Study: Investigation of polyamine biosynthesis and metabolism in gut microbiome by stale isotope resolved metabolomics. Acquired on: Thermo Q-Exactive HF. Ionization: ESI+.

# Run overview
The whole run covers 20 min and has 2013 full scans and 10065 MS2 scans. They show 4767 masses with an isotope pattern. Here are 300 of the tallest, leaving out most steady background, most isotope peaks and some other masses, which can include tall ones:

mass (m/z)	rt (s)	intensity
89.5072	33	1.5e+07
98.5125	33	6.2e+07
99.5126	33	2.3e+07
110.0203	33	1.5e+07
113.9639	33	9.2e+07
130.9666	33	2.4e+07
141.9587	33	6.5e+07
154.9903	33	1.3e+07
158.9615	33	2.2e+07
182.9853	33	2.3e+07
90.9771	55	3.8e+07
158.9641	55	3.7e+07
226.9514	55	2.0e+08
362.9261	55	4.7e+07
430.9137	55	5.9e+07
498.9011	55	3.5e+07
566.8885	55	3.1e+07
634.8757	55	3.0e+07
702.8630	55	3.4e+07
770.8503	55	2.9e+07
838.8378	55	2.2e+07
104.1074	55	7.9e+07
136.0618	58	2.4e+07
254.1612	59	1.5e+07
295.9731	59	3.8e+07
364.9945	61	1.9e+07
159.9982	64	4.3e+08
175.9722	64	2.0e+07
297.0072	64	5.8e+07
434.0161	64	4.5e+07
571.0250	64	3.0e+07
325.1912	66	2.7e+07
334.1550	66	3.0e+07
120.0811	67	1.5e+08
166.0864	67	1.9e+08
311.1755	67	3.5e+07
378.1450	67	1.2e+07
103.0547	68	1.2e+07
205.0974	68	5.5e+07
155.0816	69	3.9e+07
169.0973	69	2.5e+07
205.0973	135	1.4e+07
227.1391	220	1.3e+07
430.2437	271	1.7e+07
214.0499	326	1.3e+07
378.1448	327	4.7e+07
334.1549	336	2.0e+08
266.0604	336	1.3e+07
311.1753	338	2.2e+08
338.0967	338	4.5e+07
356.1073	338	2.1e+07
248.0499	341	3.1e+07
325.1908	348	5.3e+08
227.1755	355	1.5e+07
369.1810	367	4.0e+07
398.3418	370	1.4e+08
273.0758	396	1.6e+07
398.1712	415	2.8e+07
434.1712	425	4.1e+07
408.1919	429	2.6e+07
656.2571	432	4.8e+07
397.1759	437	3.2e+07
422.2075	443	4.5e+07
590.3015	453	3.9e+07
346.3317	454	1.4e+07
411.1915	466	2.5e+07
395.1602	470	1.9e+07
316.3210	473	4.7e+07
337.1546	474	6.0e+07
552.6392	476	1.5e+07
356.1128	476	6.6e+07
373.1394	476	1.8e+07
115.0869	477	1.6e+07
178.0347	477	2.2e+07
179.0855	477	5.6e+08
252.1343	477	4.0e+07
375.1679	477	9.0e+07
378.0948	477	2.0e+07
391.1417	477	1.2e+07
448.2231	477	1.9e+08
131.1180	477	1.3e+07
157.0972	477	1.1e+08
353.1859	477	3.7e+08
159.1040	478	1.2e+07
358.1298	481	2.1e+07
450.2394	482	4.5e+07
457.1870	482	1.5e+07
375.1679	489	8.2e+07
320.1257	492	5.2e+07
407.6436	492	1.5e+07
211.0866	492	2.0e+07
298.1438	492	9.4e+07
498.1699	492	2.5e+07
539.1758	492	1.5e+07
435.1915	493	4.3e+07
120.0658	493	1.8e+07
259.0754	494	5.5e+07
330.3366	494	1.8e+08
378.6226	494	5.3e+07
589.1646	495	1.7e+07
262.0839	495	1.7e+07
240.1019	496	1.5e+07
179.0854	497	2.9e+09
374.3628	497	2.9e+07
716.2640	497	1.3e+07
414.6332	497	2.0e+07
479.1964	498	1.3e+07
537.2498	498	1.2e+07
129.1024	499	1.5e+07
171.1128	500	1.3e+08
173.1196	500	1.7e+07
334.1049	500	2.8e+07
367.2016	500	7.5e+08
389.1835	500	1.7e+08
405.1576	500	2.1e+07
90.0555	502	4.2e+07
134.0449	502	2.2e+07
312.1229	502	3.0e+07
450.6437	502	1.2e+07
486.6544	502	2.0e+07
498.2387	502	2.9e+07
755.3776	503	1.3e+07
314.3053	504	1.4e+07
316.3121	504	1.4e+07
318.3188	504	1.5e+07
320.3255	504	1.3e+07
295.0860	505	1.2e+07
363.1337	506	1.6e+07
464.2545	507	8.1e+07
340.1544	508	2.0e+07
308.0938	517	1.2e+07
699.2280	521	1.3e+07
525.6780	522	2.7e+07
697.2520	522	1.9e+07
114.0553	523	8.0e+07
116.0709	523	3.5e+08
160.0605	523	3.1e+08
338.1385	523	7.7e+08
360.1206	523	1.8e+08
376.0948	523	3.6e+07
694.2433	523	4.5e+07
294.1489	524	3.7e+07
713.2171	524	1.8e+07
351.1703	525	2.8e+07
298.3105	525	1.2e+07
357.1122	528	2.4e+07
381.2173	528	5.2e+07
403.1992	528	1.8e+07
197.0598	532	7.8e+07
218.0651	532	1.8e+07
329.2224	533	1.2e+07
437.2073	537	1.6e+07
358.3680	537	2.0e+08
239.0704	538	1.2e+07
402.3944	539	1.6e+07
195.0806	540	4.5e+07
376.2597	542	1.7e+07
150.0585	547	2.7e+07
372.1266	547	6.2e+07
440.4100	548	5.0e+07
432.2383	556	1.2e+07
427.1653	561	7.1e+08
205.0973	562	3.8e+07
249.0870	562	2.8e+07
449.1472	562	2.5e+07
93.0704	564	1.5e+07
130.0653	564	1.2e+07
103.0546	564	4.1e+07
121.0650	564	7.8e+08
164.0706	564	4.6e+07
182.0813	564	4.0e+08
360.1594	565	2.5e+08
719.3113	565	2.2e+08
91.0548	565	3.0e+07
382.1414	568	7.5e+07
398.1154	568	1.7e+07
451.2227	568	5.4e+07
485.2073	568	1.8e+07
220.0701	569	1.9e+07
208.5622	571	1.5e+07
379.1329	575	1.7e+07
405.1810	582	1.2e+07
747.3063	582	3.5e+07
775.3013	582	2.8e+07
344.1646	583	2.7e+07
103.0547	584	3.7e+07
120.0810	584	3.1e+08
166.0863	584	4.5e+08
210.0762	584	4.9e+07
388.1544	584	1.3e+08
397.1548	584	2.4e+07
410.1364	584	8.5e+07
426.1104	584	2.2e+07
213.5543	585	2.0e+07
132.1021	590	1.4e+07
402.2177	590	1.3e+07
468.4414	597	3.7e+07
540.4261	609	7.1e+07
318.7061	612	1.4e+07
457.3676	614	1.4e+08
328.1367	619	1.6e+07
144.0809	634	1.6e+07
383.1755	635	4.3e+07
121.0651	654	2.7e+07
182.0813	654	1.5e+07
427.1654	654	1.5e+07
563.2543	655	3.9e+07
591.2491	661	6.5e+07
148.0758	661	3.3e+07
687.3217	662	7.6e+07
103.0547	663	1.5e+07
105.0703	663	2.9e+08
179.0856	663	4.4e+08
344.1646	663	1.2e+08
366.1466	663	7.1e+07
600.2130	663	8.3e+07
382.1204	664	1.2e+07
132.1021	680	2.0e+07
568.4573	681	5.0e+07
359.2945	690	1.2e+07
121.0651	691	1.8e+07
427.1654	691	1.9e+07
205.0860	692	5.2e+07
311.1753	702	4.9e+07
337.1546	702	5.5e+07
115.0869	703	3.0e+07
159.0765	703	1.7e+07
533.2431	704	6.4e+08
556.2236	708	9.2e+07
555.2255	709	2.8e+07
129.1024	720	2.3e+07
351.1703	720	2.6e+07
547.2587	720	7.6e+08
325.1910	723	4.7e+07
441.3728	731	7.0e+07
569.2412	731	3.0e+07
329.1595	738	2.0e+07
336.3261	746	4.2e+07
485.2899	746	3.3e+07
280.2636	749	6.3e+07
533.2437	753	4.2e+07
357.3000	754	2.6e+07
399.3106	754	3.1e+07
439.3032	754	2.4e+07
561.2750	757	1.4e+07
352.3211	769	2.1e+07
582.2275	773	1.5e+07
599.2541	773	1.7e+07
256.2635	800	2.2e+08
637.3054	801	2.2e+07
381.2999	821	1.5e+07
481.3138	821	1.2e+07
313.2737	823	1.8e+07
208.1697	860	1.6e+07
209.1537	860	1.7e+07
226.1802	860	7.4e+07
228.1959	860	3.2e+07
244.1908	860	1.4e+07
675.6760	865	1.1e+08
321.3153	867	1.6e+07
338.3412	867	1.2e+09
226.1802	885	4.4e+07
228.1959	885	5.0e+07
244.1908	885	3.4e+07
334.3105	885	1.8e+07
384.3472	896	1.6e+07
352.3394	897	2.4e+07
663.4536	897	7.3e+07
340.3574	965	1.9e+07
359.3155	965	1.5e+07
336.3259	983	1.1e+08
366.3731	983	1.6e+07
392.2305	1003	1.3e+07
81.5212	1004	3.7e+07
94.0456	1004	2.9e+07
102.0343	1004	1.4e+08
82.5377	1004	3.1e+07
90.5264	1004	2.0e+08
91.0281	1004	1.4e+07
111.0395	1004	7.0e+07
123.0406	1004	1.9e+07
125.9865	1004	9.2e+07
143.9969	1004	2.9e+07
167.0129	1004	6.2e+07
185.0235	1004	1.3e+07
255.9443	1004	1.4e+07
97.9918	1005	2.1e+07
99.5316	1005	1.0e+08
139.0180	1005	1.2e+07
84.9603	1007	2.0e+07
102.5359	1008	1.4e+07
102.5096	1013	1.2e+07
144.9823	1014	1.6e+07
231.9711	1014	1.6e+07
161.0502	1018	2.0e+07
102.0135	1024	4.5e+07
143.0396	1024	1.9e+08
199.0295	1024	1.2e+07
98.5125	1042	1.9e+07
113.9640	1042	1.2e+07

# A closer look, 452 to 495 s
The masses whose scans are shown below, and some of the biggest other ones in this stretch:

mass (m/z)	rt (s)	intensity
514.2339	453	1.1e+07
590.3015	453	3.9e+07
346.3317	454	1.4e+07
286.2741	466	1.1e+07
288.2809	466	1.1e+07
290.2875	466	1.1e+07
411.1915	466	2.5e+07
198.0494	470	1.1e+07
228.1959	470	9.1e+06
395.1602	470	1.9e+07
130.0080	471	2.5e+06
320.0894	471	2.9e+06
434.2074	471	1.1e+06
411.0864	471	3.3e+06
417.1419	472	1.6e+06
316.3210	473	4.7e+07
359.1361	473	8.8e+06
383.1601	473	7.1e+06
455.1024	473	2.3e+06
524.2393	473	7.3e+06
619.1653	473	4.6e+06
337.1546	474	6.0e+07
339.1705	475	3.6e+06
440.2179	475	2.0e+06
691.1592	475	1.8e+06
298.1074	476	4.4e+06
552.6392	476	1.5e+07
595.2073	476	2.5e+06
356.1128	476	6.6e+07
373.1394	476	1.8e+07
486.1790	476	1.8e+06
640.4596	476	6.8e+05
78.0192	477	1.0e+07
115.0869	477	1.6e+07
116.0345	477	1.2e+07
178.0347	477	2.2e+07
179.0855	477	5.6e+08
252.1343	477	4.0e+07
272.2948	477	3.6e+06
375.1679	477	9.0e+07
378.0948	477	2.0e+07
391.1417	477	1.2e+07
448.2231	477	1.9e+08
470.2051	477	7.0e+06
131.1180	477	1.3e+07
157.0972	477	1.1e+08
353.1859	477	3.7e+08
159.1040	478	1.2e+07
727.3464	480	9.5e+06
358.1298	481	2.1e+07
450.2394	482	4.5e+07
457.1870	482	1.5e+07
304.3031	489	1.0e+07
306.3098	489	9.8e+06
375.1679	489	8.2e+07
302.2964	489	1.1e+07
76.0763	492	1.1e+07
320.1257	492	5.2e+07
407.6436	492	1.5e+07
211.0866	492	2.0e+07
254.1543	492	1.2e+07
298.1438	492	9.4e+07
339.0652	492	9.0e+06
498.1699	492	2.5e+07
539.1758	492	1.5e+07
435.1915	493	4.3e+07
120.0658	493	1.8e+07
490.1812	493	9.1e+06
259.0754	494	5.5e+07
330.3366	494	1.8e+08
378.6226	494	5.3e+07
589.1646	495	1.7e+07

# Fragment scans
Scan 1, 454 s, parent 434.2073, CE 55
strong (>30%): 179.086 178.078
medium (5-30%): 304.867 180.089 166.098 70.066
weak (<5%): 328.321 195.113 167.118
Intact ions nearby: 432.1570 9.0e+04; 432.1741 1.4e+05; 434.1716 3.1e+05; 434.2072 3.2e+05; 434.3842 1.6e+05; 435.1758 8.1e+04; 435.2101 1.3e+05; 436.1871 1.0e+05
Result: Ion C25H28N3O4+, likely [M+H]+ of C25H27N3O4; structure open. Confidence 0.75. Likely class: Fluorenes. The spectrum may be mixed.
Possible structures for C25H27N3O4 [M+H]+ (probability): O=C(NCCCC1NC(=O)C2CCCN2C1=O)OCC1c2ccccc2-c2ccccc21 (in silico) 0.20 | something else 0.80
Fragment ions: 195.113: C10H15N2O2+ | 179.086: C14H11+ | 178.078: C14H10+• | 167.118: C9H15N2O+ | 166.098: C8H12N3O+ | 70.066: C4H8N+

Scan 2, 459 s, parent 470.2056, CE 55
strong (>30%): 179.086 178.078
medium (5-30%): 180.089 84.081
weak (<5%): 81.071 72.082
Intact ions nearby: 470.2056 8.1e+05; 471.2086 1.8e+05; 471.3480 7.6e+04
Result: Ion C26H29N3NaO4+, likely [M+Na]+ of C26H29N3O4; structure open. Confidence 0.81. Likely class: Fluorenes. This ion alone may not settle the call.
Fragment ions: 179.086: C14H11+ | 178.078: C14H10+• | 84.081: C5H10N+ | 81.071: C6H9+ | 72.082: C4H10N+

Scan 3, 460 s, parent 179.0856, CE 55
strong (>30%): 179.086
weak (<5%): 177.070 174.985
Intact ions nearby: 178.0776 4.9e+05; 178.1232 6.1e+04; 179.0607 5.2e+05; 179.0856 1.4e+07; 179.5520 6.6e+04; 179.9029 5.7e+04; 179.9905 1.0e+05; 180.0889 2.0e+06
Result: Ion formula C14H11+; adduct and structure open. May be an in-source fragment.

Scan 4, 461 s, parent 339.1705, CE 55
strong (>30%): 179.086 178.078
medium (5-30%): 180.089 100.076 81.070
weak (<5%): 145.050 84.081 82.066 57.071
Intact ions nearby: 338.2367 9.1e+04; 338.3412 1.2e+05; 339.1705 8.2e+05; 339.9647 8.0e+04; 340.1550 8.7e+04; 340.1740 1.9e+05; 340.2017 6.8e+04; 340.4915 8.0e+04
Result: Ion C20H23N2O3+, likely [M+H]+ of C20H22N2O3; structure open. Confidence 0.74. Likely class: Fluorenes.
Fragment ions: 179.086: C14H11+ loss of C6H12N2O3 | 178.078: C14H10+• | 100.076: C5H10NO+ | 84.081: C5H10N+ | 82.066: C5H8N+ | 81.070: C6H9+ | 57.071: C4H9+

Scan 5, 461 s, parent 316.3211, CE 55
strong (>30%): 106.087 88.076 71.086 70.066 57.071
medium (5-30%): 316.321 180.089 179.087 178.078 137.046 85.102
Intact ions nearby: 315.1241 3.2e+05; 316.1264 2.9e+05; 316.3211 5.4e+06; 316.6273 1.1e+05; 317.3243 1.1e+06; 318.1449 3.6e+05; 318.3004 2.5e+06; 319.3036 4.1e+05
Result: Ion formula C19H42NO2+; adduct and structure open. Confidence 1.00.
Fragment ions: 316.321: C19H42NO2+ precursor | 85.102: C6H13+ | 71.086: C5H11+ | 57.071: C4H9+

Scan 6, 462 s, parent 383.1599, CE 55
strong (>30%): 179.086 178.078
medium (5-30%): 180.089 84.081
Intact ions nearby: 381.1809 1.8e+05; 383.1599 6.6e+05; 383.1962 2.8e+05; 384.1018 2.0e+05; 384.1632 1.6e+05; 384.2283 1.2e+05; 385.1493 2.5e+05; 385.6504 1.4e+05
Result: Tentatively CC(NC(=O)C(C)NC(=O)OCC1c2ccccc2-c2ccccc21)C(=O)O or a related isomer (C21H22N2O5, [M+H]+). Confidence 0.67.
Fragment ions: 179.086: C14H11+ | 178.078: C14H10+• | 84.081: C5H10N+

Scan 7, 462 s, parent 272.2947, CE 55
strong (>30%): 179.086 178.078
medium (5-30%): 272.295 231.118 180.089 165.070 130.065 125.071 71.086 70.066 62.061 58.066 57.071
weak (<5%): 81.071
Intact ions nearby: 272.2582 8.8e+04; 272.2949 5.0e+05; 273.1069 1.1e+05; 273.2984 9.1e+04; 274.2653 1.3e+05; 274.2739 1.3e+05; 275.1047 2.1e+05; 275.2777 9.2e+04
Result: Ion formula probably C17H38NO+. The call may need more than this one scan. Much of the strong signal is not assigned to this ion.

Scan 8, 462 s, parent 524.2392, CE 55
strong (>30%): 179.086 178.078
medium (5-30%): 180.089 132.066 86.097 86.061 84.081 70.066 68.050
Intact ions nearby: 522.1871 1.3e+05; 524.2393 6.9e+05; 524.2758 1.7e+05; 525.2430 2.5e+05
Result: Ion formula probably C28H34N3O7+. Confidence 0.78.
Fragment ions: 179.086: C14H11+ | 178.078: C14H10+• | 132.066: C5H10NO3+ | 86.097: C5H12N+ | 86.061: C4H8NO+ | 84.081: C5H10N+ | 70.066: C4H8N+ | 68.050: C4H6N+

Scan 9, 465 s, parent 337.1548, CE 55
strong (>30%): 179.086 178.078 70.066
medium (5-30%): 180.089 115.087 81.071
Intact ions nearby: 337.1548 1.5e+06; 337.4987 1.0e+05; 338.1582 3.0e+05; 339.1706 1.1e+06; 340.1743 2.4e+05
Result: Ion C20H21N2O3+, likely [M+H]+ of C20H20N2O3; structure open. Confidence 0.88.
Possible structures (probability): O=C(NC1CCCNC1=O)OCC1c2ccccc2-c2ccccc21 as [M+H]+ (in silico) 0.16 | NCCCC(NC(=O)OCC1c2ccccc2-c2ccccc21)C(=O)O as [M+H-H2O]+ 0.12 | something else 0.72
Fragment ions: 179.086: C14H11+ loss of C6H10N2O3 | 178.078: C14H10+• | 115.087: C5H11N2O+ | 81.071: C6H9+ | 70.066: C4H8N+

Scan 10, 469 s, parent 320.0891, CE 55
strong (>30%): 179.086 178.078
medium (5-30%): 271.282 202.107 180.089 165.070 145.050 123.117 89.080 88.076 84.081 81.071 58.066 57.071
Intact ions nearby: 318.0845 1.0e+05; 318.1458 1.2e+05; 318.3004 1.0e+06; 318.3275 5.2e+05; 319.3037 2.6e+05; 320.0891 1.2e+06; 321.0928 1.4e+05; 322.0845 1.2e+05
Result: Ion C17H15NNaO4+, likely [M+Na]+ of C17H15NO4; structure open. This ion alone may not settle the call. Confidence 0.73.
Fragment ions: 179.086: C14H11+ loss of C3H4NNaO4 | 178.078: C14H10+• | 165.070: C13H9+ loss of C4H6NNaO4 | 145.050: C6H9O4+ loss of C11H6NNa | 84.081: C5H10N+ | 81.071: C6H9+ | 58.066: C3H8N+ | 57.071: C4H9+

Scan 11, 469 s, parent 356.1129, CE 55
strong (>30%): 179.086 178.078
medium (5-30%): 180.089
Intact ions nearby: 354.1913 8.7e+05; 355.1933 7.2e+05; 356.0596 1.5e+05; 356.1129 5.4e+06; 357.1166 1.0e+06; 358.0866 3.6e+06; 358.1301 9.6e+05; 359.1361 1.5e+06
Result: Ion formula probably C19H18NO6+. Confidence 0.80.
Fragment ions: 179.086: C14H11+ loss of C5H7NO6 | 178.078: C14H10+•

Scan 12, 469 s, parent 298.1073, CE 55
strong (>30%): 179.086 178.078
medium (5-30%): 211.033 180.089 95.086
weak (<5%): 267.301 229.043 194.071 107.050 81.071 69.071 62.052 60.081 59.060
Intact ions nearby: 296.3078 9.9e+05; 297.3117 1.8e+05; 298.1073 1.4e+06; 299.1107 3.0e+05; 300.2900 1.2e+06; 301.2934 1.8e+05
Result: Ion formula probably C17H16NO4+. Confidence 0.79.
Fragment ions: 179.086: C14H11+ loss of C3H5NO4 | 178.078: C14H10+• | 107.050: C7H7O+ loss of C10H9NO3 | 95.086: C7H11+ | 81.071: C6H9+ | 69.071: C5H9+

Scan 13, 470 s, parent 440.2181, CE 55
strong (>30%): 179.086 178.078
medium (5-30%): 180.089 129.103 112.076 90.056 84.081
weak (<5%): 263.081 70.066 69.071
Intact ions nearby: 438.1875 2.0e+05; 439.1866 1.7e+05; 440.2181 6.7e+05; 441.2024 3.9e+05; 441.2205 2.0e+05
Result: Ion C24H30N3O5+, likely [M+H]+ of C24H29N3O5; structure open. Confidence 0.86.
Fragment ions: 179.086: C14H11+ | 178.078: C14H10+• | 129.103: C6H13N2O+ | 112.076: C6H10NO+ | 90.056: C3H8NO2+ | 84.081: C5H10N+ | 70.066: C4H8N+ | 69.071: C5H9+

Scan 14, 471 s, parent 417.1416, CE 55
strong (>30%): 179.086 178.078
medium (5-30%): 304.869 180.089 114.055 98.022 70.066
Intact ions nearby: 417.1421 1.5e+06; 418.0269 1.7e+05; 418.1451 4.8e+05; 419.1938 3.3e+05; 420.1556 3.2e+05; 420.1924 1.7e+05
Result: Tentatively O=C(NCC(=O)N1CCCC1C(=O)O)OCC1c2ccccc2-c2ccccc21 or a related isomer (C22H22N2O5, [M+Na]+). Confidence 0.61. Likely class: Fluorenes. This ion alone may not settle the call.
Fragment ions: 179.086: C14H11+ | 178.078: C14H10+• | 114.055: C5H8NO2+ | 98.022: C2H5NNaO2+ | 70.066: C4H8N+

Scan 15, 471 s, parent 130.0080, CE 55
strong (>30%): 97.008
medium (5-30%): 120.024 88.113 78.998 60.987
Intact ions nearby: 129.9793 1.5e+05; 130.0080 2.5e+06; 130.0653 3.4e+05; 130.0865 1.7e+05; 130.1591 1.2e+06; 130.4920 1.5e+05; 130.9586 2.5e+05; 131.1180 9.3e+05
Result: Reads as aluminium adduct ion (AlC3H5NO3+). Confidence 0.52.

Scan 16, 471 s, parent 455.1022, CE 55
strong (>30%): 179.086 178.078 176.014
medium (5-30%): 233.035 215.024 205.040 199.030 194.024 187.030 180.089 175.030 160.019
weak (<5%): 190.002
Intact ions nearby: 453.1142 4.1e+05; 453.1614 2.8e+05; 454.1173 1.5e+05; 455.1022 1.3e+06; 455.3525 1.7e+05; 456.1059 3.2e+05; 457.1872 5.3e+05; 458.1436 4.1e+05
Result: No formula scored well. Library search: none.

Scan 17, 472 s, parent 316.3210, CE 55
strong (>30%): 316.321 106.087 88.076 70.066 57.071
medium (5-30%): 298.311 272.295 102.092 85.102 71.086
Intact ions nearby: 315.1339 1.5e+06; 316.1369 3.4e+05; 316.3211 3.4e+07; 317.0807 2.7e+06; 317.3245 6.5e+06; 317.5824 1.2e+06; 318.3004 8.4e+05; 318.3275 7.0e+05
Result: Ion formula C19H42NO2+; adduct and structure open. Confidence 1.00.
Fragment ions: 316.321: C19H42NO2+ precursor | 272.295: C17H38NO+ loss of C2H4O | 85.102: C6H13+ | 71.086: C5H11+ | 57.071: C4H9+

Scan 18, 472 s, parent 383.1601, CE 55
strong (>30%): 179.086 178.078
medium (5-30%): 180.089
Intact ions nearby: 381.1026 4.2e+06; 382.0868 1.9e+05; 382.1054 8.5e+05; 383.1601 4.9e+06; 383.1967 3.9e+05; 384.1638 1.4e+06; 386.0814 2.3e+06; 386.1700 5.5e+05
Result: Tentatively CC(NC(=O)C(C)NC(=O)OCC1c2ccccc2-c2ccccc21)C(=O)O or a related isomer (C21H22N2O5, [M+H]+). Confidence 0.68.
Fragment ions: 179.086: C14H11+ | 178.078: C14H10+•

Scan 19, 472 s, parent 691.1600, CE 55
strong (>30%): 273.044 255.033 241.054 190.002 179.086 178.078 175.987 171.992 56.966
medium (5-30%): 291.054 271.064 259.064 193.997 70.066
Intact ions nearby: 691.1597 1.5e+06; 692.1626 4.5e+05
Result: Low-mass fragments fit 70.066 C4H8N+. No formula scored well. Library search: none.

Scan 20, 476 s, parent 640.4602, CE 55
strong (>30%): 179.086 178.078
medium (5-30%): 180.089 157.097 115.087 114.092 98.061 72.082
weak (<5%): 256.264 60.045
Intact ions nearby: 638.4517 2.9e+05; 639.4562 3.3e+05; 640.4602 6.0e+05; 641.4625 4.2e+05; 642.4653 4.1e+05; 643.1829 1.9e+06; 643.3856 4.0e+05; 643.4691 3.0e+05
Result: Low-mass fragments fit 157.097 C7H13N2O2+, 115.087 C5H11N2O+, 114.092 C6H12NO+, 98.061 C5H8NO+, 72.082 C4H10N+. No formula scored well. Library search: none.

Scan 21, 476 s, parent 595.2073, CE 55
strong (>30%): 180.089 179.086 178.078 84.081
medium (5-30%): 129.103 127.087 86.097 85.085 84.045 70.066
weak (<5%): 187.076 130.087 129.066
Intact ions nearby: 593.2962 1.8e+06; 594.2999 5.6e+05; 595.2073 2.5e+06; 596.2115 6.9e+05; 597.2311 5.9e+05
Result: Low-mass fragments fit 129.103 C6H13N2O+, 127.087 C6H11N2O+, 86.097 C5H12N+, 84.081 C5H10N+, 84.045 C4H6NO+, 70.066 C4H8N+. No formula scored well. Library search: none.

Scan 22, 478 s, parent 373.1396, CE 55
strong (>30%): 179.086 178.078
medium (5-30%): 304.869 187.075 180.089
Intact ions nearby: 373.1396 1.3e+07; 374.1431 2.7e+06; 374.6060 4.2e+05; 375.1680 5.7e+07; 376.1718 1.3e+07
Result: Elutes with scan 11, and together they fit one molecule, C19H17NO6, as [M+H]+ there and [M+NH4]+ here. The ion is then C19H21N2O6+.
Possible structures for C19H17NO6 [M+NH4]+ (probability): O=C(O)CCC(=O)NOC(=O)OCC1c2ccccc2-c2ccccc21 0.17 | O=C(O)CCC(=O)ONC(=O)OCC1c2ccccc2-c2ccccc21 (in silico) 0.06 | O=C(O)CCC(=O)NOC(=O)OCc1cccc2c1Cc1ccccc1-2 0.03 | something else 0.74
Fragment ions: 187.075: C12H11O2+ loss of C7H10N2O4 | 179.086: C14H11+ loss of C5H10N2O6 | 178.078: C14H10+•

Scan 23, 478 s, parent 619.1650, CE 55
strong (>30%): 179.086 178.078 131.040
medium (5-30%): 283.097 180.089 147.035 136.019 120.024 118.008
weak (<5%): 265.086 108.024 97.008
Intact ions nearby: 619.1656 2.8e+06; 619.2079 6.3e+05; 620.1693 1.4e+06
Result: No formula scored well. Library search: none.

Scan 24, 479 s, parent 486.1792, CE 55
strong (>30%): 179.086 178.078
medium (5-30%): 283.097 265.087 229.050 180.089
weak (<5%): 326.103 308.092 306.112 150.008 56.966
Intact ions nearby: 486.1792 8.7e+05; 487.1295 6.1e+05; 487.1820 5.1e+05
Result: This mass peaks at the same time as that of scan 2, and together they fit one molecule, C26H29N3O4, as [M+Na]+ there and [M+K]+ here. So this ion is probably C26H29KN3O4+.
Fragment ions: 306.112: C14H21KNO4+ loss of C12H8N2 | 283.097: C17H15O4+ | 265.087: C17H13O3+ | 229.050: C13H9O4+ | 179.086: C14H11+ | 178.078: C14H10+• | 150.008: C4H5KN3O+

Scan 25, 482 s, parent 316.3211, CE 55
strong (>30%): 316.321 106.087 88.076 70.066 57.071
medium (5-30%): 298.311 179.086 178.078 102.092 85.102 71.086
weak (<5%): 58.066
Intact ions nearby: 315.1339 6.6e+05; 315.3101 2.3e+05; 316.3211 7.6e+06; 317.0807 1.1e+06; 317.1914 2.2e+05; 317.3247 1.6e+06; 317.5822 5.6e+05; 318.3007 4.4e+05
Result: Ion formula C19H42NO2+; adduct and structure open. Confidence 1.00.
Fragment ions: 316.321: C19H42NO2+ precursor | 85.102: C6H13+ | 71.086: C5H11+ | 57.071: C4H9+

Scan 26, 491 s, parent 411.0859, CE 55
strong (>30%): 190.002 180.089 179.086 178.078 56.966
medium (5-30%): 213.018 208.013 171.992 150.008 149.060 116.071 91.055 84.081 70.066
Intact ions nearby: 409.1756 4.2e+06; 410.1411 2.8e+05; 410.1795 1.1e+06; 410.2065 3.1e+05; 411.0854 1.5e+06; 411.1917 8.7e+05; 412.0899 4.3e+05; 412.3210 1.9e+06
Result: Low-mass fragments fit 116.071 C5H10NO2+, 91.055 C7H7+, 84.081 C5H10N+, 70.066 C4H8N+. No formula scored well. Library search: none.

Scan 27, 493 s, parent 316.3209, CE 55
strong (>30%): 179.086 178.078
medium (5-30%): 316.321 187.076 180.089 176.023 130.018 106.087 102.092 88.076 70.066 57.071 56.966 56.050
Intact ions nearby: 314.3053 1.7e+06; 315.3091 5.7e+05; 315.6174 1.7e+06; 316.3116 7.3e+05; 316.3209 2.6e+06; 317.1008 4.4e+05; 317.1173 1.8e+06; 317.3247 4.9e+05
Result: Ion formula C19H42NO2+; adduct and structure open. Much of the strong signal is not assigned to this ion. The spectrum may be mixed.

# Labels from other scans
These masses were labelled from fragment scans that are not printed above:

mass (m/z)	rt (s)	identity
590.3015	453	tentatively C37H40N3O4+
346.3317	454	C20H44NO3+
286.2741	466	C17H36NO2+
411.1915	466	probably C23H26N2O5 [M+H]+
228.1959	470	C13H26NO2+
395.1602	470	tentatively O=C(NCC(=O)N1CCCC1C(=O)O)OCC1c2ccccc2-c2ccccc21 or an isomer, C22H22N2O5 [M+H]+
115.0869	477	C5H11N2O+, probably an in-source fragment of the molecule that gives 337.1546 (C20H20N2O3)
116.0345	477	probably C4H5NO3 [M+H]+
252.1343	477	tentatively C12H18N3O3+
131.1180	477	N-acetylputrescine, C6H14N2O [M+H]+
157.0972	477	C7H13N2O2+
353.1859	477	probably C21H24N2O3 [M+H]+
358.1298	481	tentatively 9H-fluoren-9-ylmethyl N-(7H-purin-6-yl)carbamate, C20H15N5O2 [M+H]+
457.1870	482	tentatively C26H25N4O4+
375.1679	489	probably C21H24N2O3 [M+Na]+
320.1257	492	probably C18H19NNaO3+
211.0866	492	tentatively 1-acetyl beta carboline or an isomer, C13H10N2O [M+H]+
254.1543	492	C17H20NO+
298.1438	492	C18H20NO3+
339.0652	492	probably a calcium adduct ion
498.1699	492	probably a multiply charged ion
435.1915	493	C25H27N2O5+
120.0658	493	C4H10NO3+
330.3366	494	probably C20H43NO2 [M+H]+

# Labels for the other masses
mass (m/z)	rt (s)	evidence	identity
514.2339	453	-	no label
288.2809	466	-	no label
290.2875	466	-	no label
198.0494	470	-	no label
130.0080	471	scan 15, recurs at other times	probably an aluminium adduct ion (perhaps background, or a peak's tail)
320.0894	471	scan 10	probably C17H15NO4 [M+Na]+
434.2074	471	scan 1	probably C25H27N3O4 [M+H]+ (the spectrum may be mixed)
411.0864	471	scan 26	no label
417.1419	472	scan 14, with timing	probably [M+Na]+ of the molecule that gives 395.1602 (C22H22N2O5)
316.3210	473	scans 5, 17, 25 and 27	C19H42NO2+
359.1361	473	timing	probably [M+Na]+ of the molecule that gives 337.1546 (C20H20N2O3)
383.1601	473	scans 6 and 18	tentatively CC(NC(=O)C(C)NC(=O)OCC1c2ccccc2-c2ccccc21)C(=O)O or an isomer, C21H22N2O5 [M+H]+
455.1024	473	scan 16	no label
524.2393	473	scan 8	tentatively C28H34N3O7+
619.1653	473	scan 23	no label
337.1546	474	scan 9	probably C20H20N2O3 [M+H]+
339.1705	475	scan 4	probably C20H22N2O3 [M+H]+
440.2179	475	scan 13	probably C24H29N3O5 [M+H]+
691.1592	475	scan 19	no label
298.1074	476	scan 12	tentatively C17H16NO4+
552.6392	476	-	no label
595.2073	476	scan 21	no label
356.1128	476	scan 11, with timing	probably [M+H]+ of the molecule that gives 373.1394 (C19H17NO6)
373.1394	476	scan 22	probably C19H17NO6 [M+NH4]+
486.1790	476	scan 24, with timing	probably [M+K]+ of the molecule that gives 470.2051 (C26H29N3O4)
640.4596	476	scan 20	no label
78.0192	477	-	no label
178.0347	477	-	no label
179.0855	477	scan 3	probably C14H11+
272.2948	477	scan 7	tentatively C17H38NO+ (the spectrum may be mixed)
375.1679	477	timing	probably [M+Na]+ of the molecule that gives 353.1859 (C21H24N2O3)
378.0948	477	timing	probably [M+Na]+ of the molecule that gives 373.1394 (C19H17NO6)
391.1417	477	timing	probably [M+K]+ of the molecule that gives 353.1859 (C21H24N2O3)
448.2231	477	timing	probably [M+H]+ of the molecule that gives 470.2051 (C26H29N3O4)
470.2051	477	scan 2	probably C26H29N3O4 [M+Na]+
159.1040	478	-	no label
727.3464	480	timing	probably [2M+Na]+ of the molecule that gives 353.1859 (C21H24N2O3)
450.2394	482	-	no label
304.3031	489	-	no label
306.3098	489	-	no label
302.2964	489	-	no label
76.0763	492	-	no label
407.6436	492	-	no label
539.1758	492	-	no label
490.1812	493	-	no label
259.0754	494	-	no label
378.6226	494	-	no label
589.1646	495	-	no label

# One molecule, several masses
- At 470 s, 2 masses probably come from one molecule, tentatively O=C(NCC(=O)N1CCCC1C(=O)O)OCC1c2ccccc2-c2ccccc21 or an isomer (C22H22N2O5): 395.1602 [M+H]+ and 417.1419 [M+Na]+.
- At 474 s, 3 masses probably come from one molecule, C20H20N2O3: 337.1546 [M+H]+, 359.1361 [M+Na]+ and 115.0869 fragment.
- At 476 s, 3 masses probably come from one molecule, C19H17NO6: 373.1394 [M+NH4]+, 356.1128 [M+H]+ and 378.0948 [M+Na]+.
- At 477 s, 3 masses probably come from one molecule, C26H29N3O4: 470.2051 [M+Na]+, 448.2231 [M+H]+ and 486.1790 [M+K]+.
- At 477 s, 4 masses probably come from one molecule, C21H24N2O3: 353.1859 [M+H]+, 375.1679 [M+Na]+, 391.1417 [M+K]+ and 727.3464 [2M+Na]+.